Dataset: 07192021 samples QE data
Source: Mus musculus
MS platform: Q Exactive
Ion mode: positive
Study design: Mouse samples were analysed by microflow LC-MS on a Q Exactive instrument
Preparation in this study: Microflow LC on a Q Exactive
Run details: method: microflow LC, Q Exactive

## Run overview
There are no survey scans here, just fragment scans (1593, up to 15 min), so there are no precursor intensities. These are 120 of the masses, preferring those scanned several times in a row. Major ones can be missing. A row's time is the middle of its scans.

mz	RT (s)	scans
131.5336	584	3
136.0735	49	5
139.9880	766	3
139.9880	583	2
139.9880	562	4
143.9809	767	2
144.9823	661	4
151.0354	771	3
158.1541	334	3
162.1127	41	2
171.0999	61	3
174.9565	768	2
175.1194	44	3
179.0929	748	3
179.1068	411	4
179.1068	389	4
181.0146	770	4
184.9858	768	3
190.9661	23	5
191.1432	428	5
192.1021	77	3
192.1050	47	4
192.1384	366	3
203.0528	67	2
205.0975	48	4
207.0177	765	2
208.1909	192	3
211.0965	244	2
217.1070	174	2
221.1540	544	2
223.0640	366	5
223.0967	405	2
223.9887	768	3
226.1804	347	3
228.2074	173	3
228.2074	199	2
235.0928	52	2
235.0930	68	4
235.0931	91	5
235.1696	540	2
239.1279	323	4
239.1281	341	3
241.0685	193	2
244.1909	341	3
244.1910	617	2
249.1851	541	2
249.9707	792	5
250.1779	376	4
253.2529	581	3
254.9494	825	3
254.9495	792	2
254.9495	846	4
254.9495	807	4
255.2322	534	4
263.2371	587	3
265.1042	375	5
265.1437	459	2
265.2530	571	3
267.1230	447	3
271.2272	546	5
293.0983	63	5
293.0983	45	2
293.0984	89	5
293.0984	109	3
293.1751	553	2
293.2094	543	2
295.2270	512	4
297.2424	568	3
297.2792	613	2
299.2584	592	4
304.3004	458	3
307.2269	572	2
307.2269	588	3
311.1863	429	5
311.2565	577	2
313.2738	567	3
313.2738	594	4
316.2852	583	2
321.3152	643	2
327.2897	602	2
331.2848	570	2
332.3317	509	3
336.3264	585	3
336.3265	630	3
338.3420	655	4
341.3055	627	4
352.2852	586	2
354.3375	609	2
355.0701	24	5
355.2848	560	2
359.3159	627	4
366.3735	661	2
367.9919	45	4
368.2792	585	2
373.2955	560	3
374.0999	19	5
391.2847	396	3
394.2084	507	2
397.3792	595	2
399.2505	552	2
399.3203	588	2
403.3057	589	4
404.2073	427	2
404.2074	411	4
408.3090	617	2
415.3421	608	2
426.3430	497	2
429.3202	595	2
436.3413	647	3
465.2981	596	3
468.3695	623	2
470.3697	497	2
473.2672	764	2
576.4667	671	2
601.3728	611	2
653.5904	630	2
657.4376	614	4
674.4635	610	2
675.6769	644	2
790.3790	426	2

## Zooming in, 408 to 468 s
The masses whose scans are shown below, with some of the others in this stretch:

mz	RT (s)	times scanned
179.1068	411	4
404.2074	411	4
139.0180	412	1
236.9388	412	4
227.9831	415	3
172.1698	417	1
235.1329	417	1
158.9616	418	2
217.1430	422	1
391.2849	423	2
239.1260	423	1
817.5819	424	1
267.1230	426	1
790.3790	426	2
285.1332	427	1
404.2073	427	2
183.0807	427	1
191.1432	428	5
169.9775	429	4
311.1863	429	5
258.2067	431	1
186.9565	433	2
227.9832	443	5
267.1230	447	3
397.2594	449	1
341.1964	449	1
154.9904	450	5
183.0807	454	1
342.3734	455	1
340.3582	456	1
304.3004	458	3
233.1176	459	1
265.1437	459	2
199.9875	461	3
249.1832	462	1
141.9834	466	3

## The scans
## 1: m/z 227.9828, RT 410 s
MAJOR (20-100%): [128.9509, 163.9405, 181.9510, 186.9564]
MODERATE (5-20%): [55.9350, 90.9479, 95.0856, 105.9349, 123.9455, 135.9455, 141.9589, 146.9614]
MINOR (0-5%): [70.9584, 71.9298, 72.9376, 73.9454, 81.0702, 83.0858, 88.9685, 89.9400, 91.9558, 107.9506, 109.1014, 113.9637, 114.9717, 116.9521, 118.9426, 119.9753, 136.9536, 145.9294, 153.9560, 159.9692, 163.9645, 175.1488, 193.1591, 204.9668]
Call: Likely inorganic or metal-containing ion. Confidence 0.80.

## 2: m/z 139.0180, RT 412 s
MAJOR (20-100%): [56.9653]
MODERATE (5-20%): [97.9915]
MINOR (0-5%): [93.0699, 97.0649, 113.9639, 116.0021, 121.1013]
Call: Likely calcium adduct ion: CaC4H7N2O+. Confidence 0.92.

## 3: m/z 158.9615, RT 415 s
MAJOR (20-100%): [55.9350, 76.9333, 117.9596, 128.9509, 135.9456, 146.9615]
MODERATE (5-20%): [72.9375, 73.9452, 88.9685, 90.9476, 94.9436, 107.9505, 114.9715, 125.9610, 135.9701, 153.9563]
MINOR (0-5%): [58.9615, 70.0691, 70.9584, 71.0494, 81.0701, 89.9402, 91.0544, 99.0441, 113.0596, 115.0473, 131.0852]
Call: Likely salt cluster ion. Confidence 0.80.

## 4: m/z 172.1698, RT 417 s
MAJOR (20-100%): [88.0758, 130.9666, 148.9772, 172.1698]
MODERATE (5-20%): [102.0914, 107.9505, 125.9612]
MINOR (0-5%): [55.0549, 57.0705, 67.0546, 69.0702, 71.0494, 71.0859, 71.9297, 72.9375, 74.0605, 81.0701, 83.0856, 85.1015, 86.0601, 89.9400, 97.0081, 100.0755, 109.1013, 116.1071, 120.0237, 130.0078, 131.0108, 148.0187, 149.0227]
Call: C10H22NO+; most likely C10H21NO as [M+H]+. No structure assigned.

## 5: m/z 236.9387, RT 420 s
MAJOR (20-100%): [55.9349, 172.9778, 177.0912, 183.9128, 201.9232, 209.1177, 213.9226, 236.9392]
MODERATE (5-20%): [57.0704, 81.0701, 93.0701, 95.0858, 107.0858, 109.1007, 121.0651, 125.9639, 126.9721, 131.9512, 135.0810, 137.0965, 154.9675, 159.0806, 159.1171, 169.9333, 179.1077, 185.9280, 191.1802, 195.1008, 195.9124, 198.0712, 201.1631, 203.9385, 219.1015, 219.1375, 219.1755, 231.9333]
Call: Likely iron adduct ion: FeC4H7NO5S+. Confidence 0.80.

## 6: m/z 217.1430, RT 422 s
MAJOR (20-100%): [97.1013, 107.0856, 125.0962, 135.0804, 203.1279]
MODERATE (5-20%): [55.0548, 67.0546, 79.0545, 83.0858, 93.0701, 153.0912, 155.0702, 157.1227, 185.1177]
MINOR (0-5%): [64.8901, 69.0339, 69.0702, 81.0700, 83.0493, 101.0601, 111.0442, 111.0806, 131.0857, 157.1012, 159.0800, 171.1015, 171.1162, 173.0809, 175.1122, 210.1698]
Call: Likely Dimethyl azelate, COC(=O)CCCCCCCC(=O)OC (C11H20O4, [M+H]+). Confidence 0.71. Class: Fatty Acyls.
Chance of each structure for C11H20O4 [M+H]+:
  Dimethyl azelate, COC(=O)CCCCCCCC(=O)OC: 0.71
  10-Methoxy-10-oxodecanoic acid, COC(=O)CCCCCCCCC(=O)O: 0.04
  not listed: 0.25
Peak assignments:
  203.1279 = C10H19O4+ (CH2 lost)
  185.1177 = C10H17O3+ (CH4O lost)
  173.0809 = C8H13O4+ (C3H8 lost)
  171.1015 = C9H15O3+ (C2H6O lost)
  157.1227 = C9H17O2+ from *CCCCCCCC(=O)OC
  155.0702 = C8H11O3+
  153.0912 = C9H13O2+
  135.0804 = C9H11O+
  125.0962 = C8H13O+ (C3H8O3 lost)
  111.0442 = C6H7O2+
  107.0856 = C8H11+
  97.1013 = C7H13+
  93.0701 = C7H9+
  83.0858 = C6H11+
  81.0700 = C6H9+
  79.0545 = C6H7+
  69.0339 = C4H5O+
  67.0546 = C5H7+
  55.0548 = C4H7+

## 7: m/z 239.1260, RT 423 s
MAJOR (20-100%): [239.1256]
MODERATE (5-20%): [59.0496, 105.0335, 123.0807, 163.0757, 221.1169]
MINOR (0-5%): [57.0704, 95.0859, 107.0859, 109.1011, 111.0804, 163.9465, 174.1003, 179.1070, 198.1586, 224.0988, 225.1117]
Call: Tentatively Dimethyl azelate, COC(=O)CCCCCCCC(=O)OC (C11H20O4, [M+Na]+). Confidence 0.62. Class: Fatty Acyls. Another ion of the same compound would help confirm this.
Peak assignments:
  239.1256 = precursor
  179.1070 = C11H15O2+
  123.0807 = C8H11O+
  111.0804 = C7H11O+
  109.1011 = C8H13+
  107.0859 = C8H11+
  105.0335 = C7H5O+
  95.0859 = C7H11+
  59.0496 = C3H7O+
  57.0704 = C4H9+

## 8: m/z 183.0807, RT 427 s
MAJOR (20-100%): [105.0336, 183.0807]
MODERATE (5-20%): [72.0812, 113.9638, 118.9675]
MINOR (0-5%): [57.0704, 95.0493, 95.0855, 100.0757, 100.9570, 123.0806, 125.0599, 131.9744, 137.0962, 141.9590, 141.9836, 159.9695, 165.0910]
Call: Likely Benzophenone, O=C(c1ccccc1)c1ccccc1 (C13H10O, [M+H]+). Confidence 0.88. Class: Benzene and substituted derivatives. A better scan would help confirm this.
Chance of each structure for C13H10O [M+H]+:
  Benzophenone, O=C(c1ccccc1)c1ccccc1: 0.88
  not listed: 0.12
Peak assignments:
  183.0807 = precursor
  105.0336 = C7H5O+ benzoyl

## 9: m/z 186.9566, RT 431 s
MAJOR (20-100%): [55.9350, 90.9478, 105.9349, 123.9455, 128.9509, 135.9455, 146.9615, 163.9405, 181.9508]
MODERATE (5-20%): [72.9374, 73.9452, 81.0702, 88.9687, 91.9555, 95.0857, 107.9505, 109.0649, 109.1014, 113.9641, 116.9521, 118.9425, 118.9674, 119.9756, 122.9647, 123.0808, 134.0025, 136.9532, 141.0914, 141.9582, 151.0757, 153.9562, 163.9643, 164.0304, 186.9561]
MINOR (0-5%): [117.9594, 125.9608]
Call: Likely inorganic or metal-containing ion. Confidence 0.80.

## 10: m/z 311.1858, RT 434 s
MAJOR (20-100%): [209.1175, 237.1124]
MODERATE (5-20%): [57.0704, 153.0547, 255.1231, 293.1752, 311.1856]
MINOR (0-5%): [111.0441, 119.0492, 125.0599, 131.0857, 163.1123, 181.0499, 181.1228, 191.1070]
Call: C17H27O5+; most likely C17H26O5 as [M+H]+. No structure assigned. Confidence 0.83.
Peak assignments:
  311.1856 = precursor
  293.1752 = C17H25O4+ (H2O lost)
  255.1231 = C13H19O5+ (C4H8 lost)
  237.1124 = C13H17O4+ (C4H10O lost)
  209.1175 = C12H17O3+
  191.1070 = C12H15O2+
  153.0547 = C8H9O3+
  57.0704 = C4H9+

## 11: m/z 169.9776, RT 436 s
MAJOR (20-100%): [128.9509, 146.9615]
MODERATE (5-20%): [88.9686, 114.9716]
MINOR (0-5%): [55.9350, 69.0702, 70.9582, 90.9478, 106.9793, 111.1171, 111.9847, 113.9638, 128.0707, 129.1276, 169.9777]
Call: Likely inorganic or metal-containing ion. Confidence 0.80.

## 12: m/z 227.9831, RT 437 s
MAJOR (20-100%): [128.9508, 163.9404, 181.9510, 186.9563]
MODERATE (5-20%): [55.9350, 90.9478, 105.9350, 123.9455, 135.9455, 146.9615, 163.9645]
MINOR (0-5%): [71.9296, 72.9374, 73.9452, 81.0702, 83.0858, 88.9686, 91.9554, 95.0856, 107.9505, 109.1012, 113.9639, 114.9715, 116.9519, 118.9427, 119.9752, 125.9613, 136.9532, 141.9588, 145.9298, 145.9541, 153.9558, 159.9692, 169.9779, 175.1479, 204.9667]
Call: Likely inorganic or metal-containing ion. Confidence 0.80.

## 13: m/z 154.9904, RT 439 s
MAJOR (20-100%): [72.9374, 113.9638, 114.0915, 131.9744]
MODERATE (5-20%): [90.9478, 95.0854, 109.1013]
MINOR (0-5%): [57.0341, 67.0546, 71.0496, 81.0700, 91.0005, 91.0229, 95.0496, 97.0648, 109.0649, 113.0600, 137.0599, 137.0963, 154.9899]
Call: Likely iron adduct ion: FeC4H7N2O+. Confidence 0.96.

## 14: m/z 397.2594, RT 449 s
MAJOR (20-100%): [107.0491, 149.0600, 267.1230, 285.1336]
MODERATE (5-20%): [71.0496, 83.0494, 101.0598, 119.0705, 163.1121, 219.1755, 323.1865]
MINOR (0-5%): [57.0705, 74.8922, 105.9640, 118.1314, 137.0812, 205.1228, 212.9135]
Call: Likely CC(C)(C)c1cc(CCC(=O)OCC(CO)(CO)CO)cc(C(C)(C)C)c1O (C22H36O6, [M+H]+). Confidence 0.71. Class: Fatty Acyls.
Chance of each structure for C22H36O6 [M+H]+:
  CC(C)(C)c1cc(CCC(=O)OCC(CO)(CO)CO)cc(C(C)(C)C)c1O: 0.71
  CC(C)(C)c1cc(CCC(=O)C(O)C(CO)(CO)CO)cc(C(C)(C)C)c1O: 0.03
  not listed: 0.26
Peak assignments:
  323.1865 = C18H27O5+ (C4H10O lost)
  285.1336 = C14H21O6+
  267.1230 = C14H19O5+
  219.1755 = C15H23O+ from *Cc1cc(C(C)(C)C)c(O)c(C(C)(C)C)c1
  163.1121 = C11H15O+
  149.0600 = C9H9O2+
  119.0705 = C5H11O3+ from *CC(CO)(CO)CO
  107.0491 = C7H7O+ hydroxybenzyl
  101.0598 = C5H9O2+
  83.0494 = C5H7O+
  71.0496 = C4H7O+

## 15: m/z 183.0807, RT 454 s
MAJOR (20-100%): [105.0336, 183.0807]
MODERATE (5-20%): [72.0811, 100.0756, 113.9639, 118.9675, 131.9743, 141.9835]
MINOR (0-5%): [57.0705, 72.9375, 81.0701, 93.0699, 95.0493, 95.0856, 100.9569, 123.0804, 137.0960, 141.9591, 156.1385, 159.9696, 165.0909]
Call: Likely Benzophenone, O=C(c1ccccc1)c1ccccc1 (C13H10O, [M+H]+). Confidence 0.88. Class: Benzene and substituted derivatives. A better scan would help confirm this.
Chance of each structure for C13H10O [M+H]+:
  Benzophenone, O=C(c1ccccc1)c1ccccc1: 0.88
  not listed: 0.12
Peak assignments:
  183.0807 = precursor
  105.0336 = C7H5O+ benzoyl

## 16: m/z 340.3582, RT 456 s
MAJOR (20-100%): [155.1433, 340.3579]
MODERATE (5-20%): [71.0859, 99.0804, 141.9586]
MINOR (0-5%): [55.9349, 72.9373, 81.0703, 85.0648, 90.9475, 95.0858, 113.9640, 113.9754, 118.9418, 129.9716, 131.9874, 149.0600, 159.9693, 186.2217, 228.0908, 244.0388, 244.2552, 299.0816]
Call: The ion is C22H46NO+. A better scan would help confirm this. Confidence 0.95.
Peak assignments:
  340.3579 = precursor
  186.2217 = C12H28N+
  155.1433 = C10H19O+
  99.0804 = C6H11O+
  95.0858 = C7H11+
  85.0648 = C5H9O+
  71.0859 = C5H11+

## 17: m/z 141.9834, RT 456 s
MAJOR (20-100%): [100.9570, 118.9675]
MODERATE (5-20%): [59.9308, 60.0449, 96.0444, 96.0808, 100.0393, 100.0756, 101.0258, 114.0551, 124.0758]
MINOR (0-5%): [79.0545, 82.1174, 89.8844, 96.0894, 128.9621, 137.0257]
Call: Not annotated.

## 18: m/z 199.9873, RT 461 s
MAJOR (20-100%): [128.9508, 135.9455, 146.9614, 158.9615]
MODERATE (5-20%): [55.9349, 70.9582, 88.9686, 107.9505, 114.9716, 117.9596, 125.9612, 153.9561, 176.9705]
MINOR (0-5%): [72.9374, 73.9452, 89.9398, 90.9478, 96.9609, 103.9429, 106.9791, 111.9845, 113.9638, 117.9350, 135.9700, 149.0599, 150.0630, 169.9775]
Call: Likely inorganic or metal-containing ion. Confidence 0.80.

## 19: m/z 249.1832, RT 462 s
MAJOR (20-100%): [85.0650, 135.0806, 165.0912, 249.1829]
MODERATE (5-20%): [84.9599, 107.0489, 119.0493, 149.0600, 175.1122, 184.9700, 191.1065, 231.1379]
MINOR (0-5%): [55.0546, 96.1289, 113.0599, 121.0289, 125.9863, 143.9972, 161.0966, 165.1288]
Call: The ion is C14H26NaO2+. Another ion of the same compound would help confirm this.

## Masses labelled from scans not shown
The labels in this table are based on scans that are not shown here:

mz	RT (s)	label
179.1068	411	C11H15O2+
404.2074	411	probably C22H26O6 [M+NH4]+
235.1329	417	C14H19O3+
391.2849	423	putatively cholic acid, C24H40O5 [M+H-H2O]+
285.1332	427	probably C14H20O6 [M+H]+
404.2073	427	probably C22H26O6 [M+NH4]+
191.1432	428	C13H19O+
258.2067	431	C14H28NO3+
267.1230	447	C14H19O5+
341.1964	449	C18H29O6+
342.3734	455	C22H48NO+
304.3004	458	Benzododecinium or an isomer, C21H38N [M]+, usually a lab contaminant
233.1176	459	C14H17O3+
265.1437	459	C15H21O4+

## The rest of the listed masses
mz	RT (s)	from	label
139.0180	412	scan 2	probably a calcium adduct ion
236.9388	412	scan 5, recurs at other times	probably an iron adduct ion (perhaps background, or a peak's tail)
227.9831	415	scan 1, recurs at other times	probably an inorganic or metal-containing ion (perhaps background, or a peak's tail)
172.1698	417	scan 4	probably C10H21NO [M+H]+
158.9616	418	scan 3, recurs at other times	probably a salt cluster ion (perhaps background, or a peak's tail)
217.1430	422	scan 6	likely Dimethyl azelate, C11H20O4 [M+H]+
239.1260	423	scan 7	tentatively Dimethyl azelate, C11H20O4 [M+Na]+
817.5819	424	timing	probably [2M+H]+ of the molecule that gives 391.2849 (putatively cholic acid)
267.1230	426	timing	probably [M+H-H2O]+ of the molecule that gives 285.1332 (C14H20O6)
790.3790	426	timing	probably [2M+NH4]+ of the molecule that gives 404.2073 (C22H26O6)
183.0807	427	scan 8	likely Benzophenone, C13H10O [M+H]+, usually a lab contaminant
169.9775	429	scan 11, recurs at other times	probably an inorganic or metal-containing ion (perhaps background, or a peak's tail)
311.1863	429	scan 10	probably C17H26O5 [M+H]+
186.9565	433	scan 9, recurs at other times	probably an inorganic or metal-containing ion (perhaps background, or a peak's tail)
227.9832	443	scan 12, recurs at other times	probably an inorganic or metal-containing ion (perhaps background, or a peak's tail)
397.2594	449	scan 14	likely CC(C)(C)c1cc(CCC(=O)OCC(CO)(CO)CO)cc(C(C)(C)C)c1O, C22H36O6 [M+H]+, usually a lab contaminant
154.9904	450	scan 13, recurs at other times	probably an iron adduct ion (perhaps background, or a peak's tail)
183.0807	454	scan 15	likely Benzophenone, C13H10O [M+H]+, usually a lab contaminant
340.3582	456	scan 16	probably C22H46NO+
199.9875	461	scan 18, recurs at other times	probably an inorganic or metal-containing ion (perhaps background, or a peak's tail)
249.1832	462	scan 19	probably C14H26NaO2+
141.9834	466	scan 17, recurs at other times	unknown (perhaps background, or a peak's tail)

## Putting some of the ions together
- At 423 s, 2 masses probably come from one molecule, putatively cholic acid (C24H40O5): 391.2849 [M+H-H2O]+ and 817.5819 [2M+H]+.
- At 427 s, 2 masses probably come from one molecule, C14H20O6: 285.1332 [M+H]+ and 267.1230 [M+H-H2O]+.
- At 427 s, 2 masses probably come from one molecule, C22H26O6: 404.2073 [M+NH4]+ and 790.3790 [2M+NH4]+.